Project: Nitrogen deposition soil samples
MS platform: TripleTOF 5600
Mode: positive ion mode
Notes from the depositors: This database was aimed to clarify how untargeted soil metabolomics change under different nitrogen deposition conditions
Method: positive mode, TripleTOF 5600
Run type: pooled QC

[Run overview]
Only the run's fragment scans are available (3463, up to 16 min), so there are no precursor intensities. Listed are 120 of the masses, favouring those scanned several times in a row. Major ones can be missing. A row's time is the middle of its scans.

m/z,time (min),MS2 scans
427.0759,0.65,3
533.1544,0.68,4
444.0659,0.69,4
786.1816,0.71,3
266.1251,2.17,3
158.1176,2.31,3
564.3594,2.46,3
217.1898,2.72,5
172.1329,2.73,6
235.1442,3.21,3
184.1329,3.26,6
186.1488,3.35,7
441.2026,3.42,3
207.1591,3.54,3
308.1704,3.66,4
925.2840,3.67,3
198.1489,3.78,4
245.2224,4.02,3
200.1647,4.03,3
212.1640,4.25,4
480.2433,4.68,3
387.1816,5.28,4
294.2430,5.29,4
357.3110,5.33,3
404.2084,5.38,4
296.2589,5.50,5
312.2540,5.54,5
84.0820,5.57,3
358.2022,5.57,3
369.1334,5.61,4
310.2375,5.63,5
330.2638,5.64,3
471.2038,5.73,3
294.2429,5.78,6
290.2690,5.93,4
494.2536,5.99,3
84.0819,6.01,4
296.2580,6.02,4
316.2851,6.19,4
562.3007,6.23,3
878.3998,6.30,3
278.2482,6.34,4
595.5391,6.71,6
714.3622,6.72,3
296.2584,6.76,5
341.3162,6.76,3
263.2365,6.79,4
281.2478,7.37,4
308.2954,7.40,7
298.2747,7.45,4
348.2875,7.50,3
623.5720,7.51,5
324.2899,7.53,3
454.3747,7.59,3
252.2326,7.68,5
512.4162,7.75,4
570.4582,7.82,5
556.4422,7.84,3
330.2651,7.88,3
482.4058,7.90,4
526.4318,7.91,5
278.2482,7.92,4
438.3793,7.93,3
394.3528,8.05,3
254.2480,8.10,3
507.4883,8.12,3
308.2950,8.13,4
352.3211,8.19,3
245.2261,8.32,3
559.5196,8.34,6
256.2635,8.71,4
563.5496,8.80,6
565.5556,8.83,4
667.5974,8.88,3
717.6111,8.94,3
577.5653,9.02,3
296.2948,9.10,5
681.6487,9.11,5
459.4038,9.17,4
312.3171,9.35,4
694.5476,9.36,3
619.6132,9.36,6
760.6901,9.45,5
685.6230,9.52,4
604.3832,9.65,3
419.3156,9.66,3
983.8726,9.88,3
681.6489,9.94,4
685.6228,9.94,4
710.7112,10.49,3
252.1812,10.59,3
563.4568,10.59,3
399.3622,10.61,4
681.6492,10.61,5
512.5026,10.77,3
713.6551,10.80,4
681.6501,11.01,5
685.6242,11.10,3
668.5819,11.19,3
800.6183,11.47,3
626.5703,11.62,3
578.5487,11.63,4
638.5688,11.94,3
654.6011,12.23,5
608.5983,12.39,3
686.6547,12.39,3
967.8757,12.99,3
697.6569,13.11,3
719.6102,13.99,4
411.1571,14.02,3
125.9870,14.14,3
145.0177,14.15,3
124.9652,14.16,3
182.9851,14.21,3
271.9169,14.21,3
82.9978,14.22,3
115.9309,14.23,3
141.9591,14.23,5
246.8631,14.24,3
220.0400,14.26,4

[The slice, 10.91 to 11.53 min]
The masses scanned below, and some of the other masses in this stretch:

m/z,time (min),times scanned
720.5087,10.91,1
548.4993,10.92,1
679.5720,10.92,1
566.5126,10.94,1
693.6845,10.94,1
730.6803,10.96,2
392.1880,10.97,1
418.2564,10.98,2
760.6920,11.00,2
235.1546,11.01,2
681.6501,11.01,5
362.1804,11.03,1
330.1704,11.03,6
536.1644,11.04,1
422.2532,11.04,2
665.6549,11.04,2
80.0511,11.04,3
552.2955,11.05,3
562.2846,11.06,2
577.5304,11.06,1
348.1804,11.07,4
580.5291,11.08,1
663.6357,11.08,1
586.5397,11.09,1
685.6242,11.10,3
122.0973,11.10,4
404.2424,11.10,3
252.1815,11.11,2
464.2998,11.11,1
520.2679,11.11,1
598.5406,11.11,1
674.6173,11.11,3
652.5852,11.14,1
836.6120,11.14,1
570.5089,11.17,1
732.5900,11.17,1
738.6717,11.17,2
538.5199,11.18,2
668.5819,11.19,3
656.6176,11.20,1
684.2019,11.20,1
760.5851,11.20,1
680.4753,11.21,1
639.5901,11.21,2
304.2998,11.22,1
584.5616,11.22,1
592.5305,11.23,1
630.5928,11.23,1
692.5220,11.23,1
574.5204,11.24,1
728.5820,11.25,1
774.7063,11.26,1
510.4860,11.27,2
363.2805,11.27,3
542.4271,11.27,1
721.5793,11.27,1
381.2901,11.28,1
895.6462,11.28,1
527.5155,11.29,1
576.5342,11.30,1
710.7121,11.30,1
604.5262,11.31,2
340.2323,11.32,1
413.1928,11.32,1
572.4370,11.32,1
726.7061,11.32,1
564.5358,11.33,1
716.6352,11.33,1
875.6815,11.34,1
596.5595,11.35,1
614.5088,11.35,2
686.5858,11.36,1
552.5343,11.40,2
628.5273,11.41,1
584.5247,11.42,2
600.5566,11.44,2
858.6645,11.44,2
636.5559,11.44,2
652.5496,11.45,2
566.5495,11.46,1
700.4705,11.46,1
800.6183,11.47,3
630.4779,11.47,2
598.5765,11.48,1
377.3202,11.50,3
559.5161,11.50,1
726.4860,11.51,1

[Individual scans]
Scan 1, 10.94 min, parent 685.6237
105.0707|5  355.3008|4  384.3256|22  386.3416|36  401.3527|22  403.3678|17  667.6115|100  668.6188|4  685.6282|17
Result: C44H81N2O3+; most likely C44H80N2O3 as [M+H]+. No structure assigned. (p = 0.88). Likely class: Fatty Acyls.
Candidates for C44H80N2O3 [M+H]+, with the chance of each:
  CCCCCCCCCCCCCCCCCC(=O)NCc1cccc(CNC(=O)CCCCCCCCCCC(O)CCCCCC)c1 (12%)
  CCCCCCCCCCCCCCCCCC(=O)NCc1cccc(CNC(=O)CCCCCCCCCCCCCCCCCO)c1 (in silico) (3%)
  not listed (85%)
Peak assignments:
  105.0707 C8H9+
  384.3256 C26H42NO+
  386.3416 C26H44NO+
  401.3527 C26H45N2O+
  403.3678 C26H47N2O+
  667.6115 C44H79N2O2+
  685.6282 precursor

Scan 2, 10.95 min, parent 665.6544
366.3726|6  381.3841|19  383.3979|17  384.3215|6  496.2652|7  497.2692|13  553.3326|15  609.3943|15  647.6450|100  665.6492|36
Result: Precursor loses H2O to 647.6450. Tentative formulas, best first: C42H85N2O3+ 0.87; C47H85O+ 0.13. The first would be C42H84N2O3 as [M+H]+. If C42H85N2O3+: assigned product ions: 647.6450 C42H83N2O2+, 383.3979 C24H51N2O+, 381.3841 C24H49N2O+, 366.3726 C24H48NO+. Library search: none.

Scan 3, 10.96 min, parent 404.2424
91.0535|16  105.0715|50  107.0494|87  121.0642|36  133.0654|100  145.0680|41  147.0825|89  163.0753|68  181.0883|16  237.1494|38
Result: C23H34NO5+; most likely C23H33NO5 as [M+H]+. No structure assigned. (p = 0.88).
Peak assignments:
  91.0535 C7H7+
  107.0494 C7H7O+
  121.0642 C8H9O+
  133.0654 C9H9O+
  163.0753 C10H11O2+
  237.1494 C14H21O3+

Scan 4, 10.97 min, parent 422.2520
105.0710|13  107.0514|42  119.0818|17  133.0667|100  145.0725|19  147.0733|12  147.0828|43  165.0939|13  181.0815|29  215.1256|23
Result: Ion formula probably C23H36NO6+. This ion alone may not settle the call. Some main peaks are unassigned, so the spectrum may be mixed.

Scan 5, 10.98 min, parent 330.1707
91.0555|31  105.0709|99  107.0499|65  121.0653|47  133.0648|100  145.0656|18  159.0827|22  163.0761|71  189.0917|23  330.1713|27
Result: C19H20O4, [M+NH4]+: 2,2`-{Methylenebis[(4,1-phenylene)oxymethylene]}bis(oxirane) or an isomer (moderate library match). C1(COc2ccc(Cc3ccc(OCC4CO4)cc3)cc2)CO1.
Peak assignments:
  91.0555 C7H7+
  107.0499 C7H7O+
  121.0653 C8H9O+
  133.0648 C9H9O+
  145.0656 C10H9O+
  163.0761 C10H11O2+
  189.0917 C12H13O2+
  330.1713 precursor

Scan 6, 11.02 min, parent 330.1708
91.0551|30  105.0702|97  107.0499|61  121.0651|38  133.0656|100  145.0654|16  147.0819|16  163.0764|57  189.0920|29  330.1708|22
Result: Level 3: C19H20O4 | [M+NH4]+ | 2,2`-{Methylenebis[(4,1-phenylene)oxymethylene]}bis(oxirane) or isomer | c1cc(OCC2CO2)ccc1Cc1ccc(OCC2CO2)cc1.
Peak assignments:
  91.0551 C7H7+
  107.0499 C7H7O+
  121.0651 C8H9O+
  133.0656 C9H9O+
  145.0654 C10H9O+
  147.0819 C10H11O+
  163.0764 C10H11O2+
  189.0920 C12H13O2+
  330.1708 precursor

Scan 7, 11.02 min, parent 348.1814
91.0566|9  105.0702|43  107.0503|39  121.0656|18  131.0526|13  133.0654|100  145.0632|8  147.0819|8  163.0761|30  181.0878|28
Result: Composition C19H26NO5+; not identified further. (p = 1.00).
Peak assignments:
  105.0702 C8H9+
  107.0503 C7H7O+
  121.0656 C8H9O+
  133.0654 C9H9O+
  147.0819 C10H11O+
  163.0761 C10H11O2+

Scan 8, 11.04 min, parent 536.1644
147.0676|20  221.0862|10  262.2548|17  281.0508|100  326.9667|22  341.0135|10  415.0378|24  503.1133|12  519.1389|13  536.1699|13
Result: Likely siloxane background ion. (p = 0.95)

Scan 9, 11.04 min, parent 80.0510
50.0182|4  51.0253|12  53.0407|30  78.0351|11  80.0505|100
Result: Composition C5H6N+; not identified further.

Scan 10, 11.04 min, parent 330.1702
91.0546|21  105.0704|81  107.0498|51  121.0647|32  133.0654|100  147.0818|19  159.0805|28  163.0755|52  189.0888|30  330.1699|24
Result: [M+NH4]+ of C19H20O4. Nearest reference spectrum 2,2`-{Methylenebis[(4,1-phenylene)oxymethylene]}bis(oxirane), c1cc(OCC2CO2)ccc1Cc1ccc(OCC2CO2)cc1; the fit is partial, so an isomer is as likely.
Peak assignments:
  91.0546 C7H7+
  107.0498 C7H7O+
  121.0647 C8H9O+
  133.0654 C9H9O+
  147.0818 C10H11O+
  159.0805 C11H11O+
  163.0755 C10H11O2+
  330.1699 precursor

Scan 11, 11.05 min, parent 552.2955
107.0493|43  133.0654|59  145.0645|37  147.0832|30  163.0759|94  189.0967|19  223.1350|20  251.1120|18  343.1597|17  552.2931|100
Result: Ion formula probably C32H42NO7+. (p = 0.80).
Peak assignments:
  107.0493 C7H7O+
  133.0654 C9H9O+
  145.0645 C10H9O+
  163.0759 C10H11O2+
  251.1120 C10H19O7+
  552.2931 precursor

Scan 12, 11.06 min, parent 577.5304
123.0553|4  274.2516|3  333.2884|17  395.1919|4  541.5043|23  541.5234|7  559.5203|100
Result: Ion formula probably C36H69N2O3+. (p = 0.56).
Candidates for C36H68N2O3 [M+H]+, with the chance of each:
  2,3-bis(2-hydroxypentadecylamino)phenol, CCCCCCCCCCCCCC(O)CNc1cccc(O)c1NCC(O)CCCCCCCCCCCCC (21%)
  not listed (79%)
Peak assignments:
  333.2884 C21H37N2O+
  559.5203 C36H67N2O2+

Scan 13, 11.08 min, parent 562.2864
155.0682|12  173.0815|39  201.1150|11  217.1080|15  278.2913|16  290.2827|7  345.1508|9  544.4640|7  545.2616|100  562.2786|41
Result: Ion formula probably C26H44NO12+. (p = 0.69).
Peak assignments:
  173.0815 C8H13O4+
  217.1080 C10H17O5+
  290.2827 C20H36N+
  545.2616 C26H41O12+

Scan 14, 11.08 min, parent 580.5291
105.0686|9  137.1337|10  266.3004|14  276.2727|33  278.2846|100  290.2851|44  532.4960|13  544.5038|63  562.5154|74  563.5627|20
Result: Probably Cer 36:2;O3, C36H69NO4, as [M+H]+. (p = 0.80).
Peak assignments:
  137.1337 C10H17+
  278.2846 C19H36N+
  290.2851 C20H36N+
  562.5154 C36H68NO3+

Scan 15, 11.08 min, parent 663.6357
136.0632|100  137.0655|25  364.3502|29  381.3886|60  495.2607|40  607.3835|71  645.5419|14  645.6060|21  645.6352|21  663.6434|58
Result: Ion formula probably C42H83N2O3+. This ion alone may not settle the call.

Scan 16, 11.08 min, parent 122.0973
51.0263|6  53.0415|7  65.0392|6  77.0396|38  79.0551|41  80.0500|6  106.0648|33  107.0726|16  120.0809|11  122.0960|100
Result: C8H12N+; most likely C8H11N as [M+H]+. No structure assigned. (p = 1.00). Likely class: Pyridines and derivatives.
Candidates for C8H11N [M+H]+, with the chance of each:
  2,4,6-Trimethylpyridine, Cc1cc(C)nc(C)c1 (28%)
  2,3,6-trimethylpyridine, Cc1ccc(C)c(C)n1 (6%)
  2,3,5-Trimethylpyridine, Cc1cnc(C)c(C)c1 (4%)
  not listed (62%)
Peak assignments:
  65.0392 C5H5+
  77.0396 C6H5+
  79.0551 C6H7+
  80.0500 C5H6N+
  106.0648 C7H8N+
  122.0960 precursor

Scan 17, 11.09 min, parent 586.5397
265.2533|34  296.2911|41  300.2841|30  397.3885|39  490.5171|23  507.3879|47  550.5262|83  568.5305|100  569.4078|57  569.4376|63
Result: Tentatively the lipid Cer 35:0;O4 (C35H71NO5, [M+H]+).

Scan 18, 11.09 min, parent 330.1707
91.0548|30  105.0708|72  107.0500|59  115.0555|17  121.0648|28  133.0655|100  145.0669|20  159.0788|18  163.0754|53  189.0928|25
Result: Tentative: 2,2`-{Methylenebis[(4,1-phenylene)oxymethylene]}bis(oxirane) (C19H20O4, [M+NH4]+), C(Oc1ccc(Cc2ccc(OCC3CO3)cc2)cc1)C1CO1, or a close isomer.
Peak assignments:
  91.0548 C7H7+
  107.0500 C7H7O+
  115.0555 C9H7+
  121.0648 C8H9O+
  133.0655 C9H9O+
  163.0754 C10H11O2+

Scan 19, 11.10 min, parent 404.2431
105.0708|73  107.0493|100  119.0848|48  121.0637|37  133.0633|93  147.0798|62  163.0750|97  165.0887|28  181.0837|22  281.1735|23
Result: Composition C23H34NO5+; not identified further. (p = 0.98).
Peak assignments:
  105.0708 C8H9+
  107.0493 C7H7O+
  119.0848 C9H11+
  121.0637 C8H9O+
  147.0798 C10H11O+
  163.0750 C10H11O2+
  281.1735 C16H25O4+

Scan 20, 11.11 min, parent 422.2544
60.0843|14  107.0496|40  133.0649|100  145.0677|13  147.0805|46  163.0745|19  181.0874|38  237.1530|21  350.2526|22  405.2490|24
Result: Composition C23H36NO6+; not identified further. (p = 0.99).
Peak assignments:
  107.0496 C7H7O+
  133.0649 C9H9O+
  147.0805 C10H11O+
  163.0745 C10H11O2+
  181.0874 C10H13O3+

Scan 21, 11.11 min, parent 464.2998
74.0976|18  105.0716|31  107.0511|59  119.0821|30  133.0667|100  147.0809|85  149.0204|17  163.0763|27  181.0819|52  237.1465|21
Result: Low-mass fragments fit 74.0976 C4H12N+. No confident formula. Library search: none.

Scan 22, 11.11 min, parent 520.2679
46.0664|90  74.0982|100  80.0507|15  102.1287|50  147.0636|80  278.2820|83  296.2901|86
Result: Low-mass fragments fit 102.1287 C6H16N+, 80.0507 C5H6N+, 46.0664 C2H8N+. No confident formula. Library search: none.

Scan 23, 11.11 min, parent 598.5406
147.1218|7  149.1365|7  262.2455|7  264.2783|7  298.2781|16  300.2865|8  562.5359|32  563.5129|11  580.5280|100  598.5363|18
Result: C36H72NO5+; most likely C36H71NO5 as [M+H]+. No structure assigned. (p = 0.82).
Peak assignments:
  580.5280 C36H70NO4+
  598.5363 precursor

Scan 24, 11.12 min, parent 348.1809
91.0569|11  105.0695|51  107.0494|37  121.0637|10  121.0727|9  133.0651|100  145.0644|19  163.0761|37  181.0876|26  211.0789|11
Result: C19H26NO5+; most likely C19H22O5 as [M+NH4]+. No structure assigned. (p = 0.73).
Candidates for C19H22O5 [M+NH4]+, with the chance of each:
  OCC(O)COc1ccc(Cc2ccc(OCC3CO3)cc2)cc1 (18%)
  OCC(O)COc1ccccc1Cc1ccccc1OCC1CO1 (6%)
  OCC(O)COc1ccccc1Cc1ccc(OCC2CO2)cc1 (5%)
  not listed (71%)
Peak assignments:
  105.0695 C8H9+
  107.0494 C7H7O+
  121.0637 C8H9O+
  133.0651 C9H9O+
  145.0644 C10H9O+
  163.0761 C10H11O2+
  181.0876 C10H13O3+

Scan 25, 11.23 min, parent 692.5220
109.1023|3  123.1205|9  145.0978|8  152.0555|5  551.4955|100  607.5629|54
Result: Composition C37H75NO8P+; not identified further. (p = 0.99). Likely class: Glycerophospholipids.
Peak assignments:
  152.0555 C4H10NO5+

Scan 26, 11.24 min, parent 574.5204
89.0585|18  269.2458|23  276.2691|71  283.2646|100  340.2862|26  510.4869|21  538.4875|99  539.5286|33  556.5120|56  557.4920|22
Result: Ion formula probably C37H68NO3+. (p = 0.84).
Peak assignments:
  269.2458 C17H33O2+
  276.2691 C19H34N+
  283.2646 C18H35O2+
  340.2862 C20H38NO3+
  510.4869 C32H64NO3+
  556.5120 C37H66NO2+
  557.4920 C37H65O3+

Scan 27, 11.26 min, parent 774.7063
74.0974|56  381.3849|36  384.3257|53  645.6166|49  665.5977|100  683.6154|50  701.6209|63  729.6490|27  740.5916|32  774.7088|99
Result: Precursor loses C2H7N to 729.6490. Low-mass fragments fit 74.0974 C4H12N+. No confident formula. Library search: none.

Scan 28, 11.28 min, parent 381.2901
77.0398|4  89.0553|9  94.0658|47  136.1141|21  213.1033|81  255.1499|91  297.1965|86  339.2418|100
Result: Precursor loses C3H6 to 339.2418. Tentative formulas, best first: C25H37N2O+ 0.75. The first would be C25H36N2O as [M+H]+. If C25H37N2O+: fragments: 339.2418 C22H31N2O+, 297.1965 C19H25N2O+, 255.1499 C16H19N2O+, 213.1033 C13H13N2O+, 94.0658 C6H8N+, 77.0398 C6H5+. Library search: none.

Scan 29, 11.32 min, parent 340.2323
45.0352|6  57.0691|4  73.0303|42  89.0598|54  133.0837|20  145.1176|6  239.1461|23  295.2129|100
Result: Precursor loses CH3NO to 295.2129. Low-mass fragments fit 89.0598 C4H9O2+. No confident formula. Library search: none.

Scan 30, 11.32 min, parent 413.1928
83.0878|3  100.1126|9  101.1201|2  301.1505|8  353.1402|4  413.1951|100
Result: Composition C22H30NaO6+; not identified further. This ion alone may not settle the call.

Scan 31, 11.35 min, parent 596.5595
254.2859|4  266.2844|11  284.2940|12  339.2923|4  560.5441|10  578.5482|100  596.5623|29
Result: Composition C37H74NO4+; not identified further. (p = 1.00). Likely class: Sphingolipids.
Peak assignments:
  266.2844 C18H36N+
  284.2940 C18H38NO+
  339.2923 C21H39O3+
  560.5441 C37H70NO2+
  578.5482 C37H72NO3+
  596.5623 precursor

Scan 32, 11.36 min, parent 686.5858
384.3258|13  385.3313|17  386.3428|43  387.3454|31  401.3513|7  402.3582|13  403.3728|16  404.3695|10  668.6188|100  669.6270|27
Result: Ion formula probably C42H81KNO3+. This ion alone may not settle the call.

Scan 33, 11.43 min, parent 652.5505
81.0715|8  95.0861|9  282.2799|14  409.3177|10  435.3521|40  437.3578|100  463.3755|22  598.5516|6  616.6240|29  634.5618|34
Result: Composition C39H74NO6+; not identified further. This scan alone may not settle the call.

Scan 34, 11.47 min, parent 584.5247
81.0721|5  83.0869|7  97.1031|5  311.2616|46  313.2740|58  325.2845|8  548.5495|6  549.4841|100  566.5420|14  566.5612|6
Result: Composition C35H70NO5+; not identified further. (p = 1.00). Likely class: Glycerolipids.
Peak assignments:
  83.0869 C6H11+
  313.2740 C19H37O3+
  549.4841 C35H65O4+

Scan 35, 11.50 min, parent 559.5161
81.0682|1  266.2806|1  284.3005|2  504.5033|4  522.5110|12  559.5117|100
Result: Tentative formulas, best first: C36H67N2O2+ 0.11. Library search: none.

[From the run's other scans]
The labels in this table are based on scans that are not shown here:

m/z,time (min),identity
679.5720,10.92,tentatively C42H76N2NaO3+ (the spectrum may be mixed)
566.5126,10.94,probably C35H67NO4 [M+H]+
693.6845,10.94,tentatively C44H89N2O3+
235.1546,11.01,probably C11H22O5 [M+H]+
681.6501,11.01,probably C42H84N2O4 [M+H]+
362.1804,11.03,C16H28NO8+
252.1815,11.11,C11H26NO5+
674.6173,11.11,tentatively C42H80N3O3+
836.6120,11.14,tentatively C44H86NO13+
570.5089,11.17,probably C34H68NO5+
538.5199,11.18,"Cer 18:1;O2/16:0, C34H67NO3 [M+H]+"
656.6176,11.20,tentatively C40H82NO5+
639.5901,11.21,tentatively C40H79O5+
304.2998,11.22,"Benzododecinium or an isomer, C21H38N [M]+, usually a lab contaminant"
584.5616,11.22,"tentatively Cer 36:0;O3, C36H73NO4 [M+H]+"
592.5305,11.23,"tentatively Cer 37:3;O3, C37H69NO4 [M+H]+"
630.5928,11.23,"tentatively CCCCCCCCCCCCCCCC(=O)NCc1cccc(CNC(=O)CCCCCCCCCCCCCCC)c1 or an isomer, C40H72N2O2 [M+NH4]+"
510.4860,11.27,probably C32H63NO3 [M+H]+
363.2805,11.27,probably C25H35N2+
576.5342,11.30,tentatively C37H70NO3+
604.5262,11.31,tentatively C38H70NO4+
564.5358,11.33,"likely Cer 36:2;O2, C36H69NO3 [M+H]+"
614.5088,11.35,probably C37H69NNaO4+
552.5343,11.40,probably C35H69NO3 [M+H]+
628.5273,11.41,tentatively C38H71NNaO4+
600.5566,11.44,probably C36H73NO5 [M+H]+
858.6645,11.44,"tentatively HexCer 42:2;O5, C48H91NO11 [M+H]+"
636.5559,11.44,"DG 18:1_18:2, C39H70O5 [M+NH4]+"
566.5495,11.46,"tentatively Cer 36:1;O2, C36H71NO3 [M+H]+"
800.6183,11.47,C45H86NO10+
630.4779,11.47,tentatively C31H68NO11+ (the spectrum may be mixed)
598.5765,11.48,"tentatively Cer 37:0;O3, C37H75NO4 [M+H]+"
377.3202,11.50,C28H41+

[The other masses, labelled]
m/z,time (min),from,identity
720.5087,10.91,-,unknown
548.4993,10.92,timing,probably [M+H-H2O]+ of the molecule that gives 566.5126 (C35H67NO4)
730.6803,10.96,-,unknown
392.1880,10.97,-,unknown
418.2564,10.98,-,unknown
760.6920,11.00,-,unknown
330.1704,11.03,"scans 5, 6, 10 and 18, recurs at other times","tentatively 2,2`-{Methylenebis[(4,1-phenylene)oxymethylene]}bis(oxirane) or an isomer, C19H20O4 [M+NH4]+, usually a lab contaminant (perhaps background, or a peak's tail)"
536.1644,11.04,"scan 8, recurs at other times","probably a siloxane background ion (perhaps background, or a peak's tail)"
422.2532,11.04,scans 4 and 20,tentatively C23H36NO6+ (the spectrum may be mixed)
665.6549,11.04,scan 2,unknown
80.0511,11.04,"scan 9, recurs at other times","probably C5H6N+ (perhaps background, or a peak's tail)"
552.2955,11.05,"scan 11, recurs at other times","tentatively C32H42NO7+ (perhaps background, or a peak's tail)"
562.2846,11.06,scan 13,tentatively C26H44NO12+
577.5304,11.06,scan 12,tentatively C36H69N2O3+
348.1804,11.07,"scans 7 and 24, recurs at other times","probably C19H22O5 [M+NH4]+ (perhaps background, or a peak's tail)"
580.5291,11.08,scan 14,"likely Cer 36:2;O3, C36H69NO4 [M+H]+"
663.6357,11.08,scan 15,tentatively C42H83N2O3+
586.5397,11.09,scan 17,"tentatively Cer 35:0;O4, C35H71NO5 [M+H]+"
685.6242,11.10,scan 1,probably C44H80N2O3 [M+H]+
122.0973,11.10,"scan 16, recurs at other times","probably C8H11N [M+H]+ (perhaps background, or a peak's tail)"
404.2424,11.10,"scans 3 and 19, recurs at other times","probably C23H33NO5 [M+H]+ (perhaps background, or a peak's tail)"
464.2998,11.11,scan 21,unknown
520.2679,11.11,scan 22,unknown
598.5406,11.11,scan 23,probably C36H71NO5 [M+H]+
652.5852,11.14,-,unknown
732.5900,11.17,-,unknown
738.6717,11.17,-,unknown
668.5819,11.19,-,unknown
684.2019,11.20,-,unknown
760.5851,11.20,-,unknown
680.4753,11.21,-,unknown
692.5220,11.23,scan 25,C37H75NO8P+
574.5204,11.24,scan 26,tentatively C37H68NO3+
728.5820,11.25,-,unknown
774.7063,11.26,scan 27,unknown
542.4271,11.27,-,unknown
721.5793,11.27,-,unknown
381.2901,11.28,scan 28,unknown
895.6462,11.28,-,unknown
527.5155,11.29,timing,probably [M+NH4]+ of the molecule that gives 510.4860 (C32H63NO3)
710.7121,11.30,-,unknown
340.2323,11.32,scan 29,unknown
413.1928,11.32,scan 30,probably C22H30NaO6+
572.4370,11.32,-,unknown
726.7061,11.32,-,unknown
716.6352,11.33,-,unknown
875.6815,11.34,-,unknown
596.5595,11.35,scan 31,C37H74NO4+
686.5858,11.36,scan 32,tentatively C42H81KNO3+
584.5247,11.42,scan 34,C35H70NO5+
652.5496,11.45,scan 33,probably C39H74NO6+
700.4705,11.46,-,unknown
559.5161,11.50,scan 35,unknown
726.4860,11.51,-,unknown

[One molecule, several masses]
- At 10.94 min, 2 masses probably come from one molecule, C35H67NO4: 566.5126 [M+H]+ and 548.4993 [M+H-H2O]+.
- At 11.27 min, 2 masses probably come from one molecule, C32H63NO3: 510.4860 [M+H]+ and 527.5155 [M+NH4]+.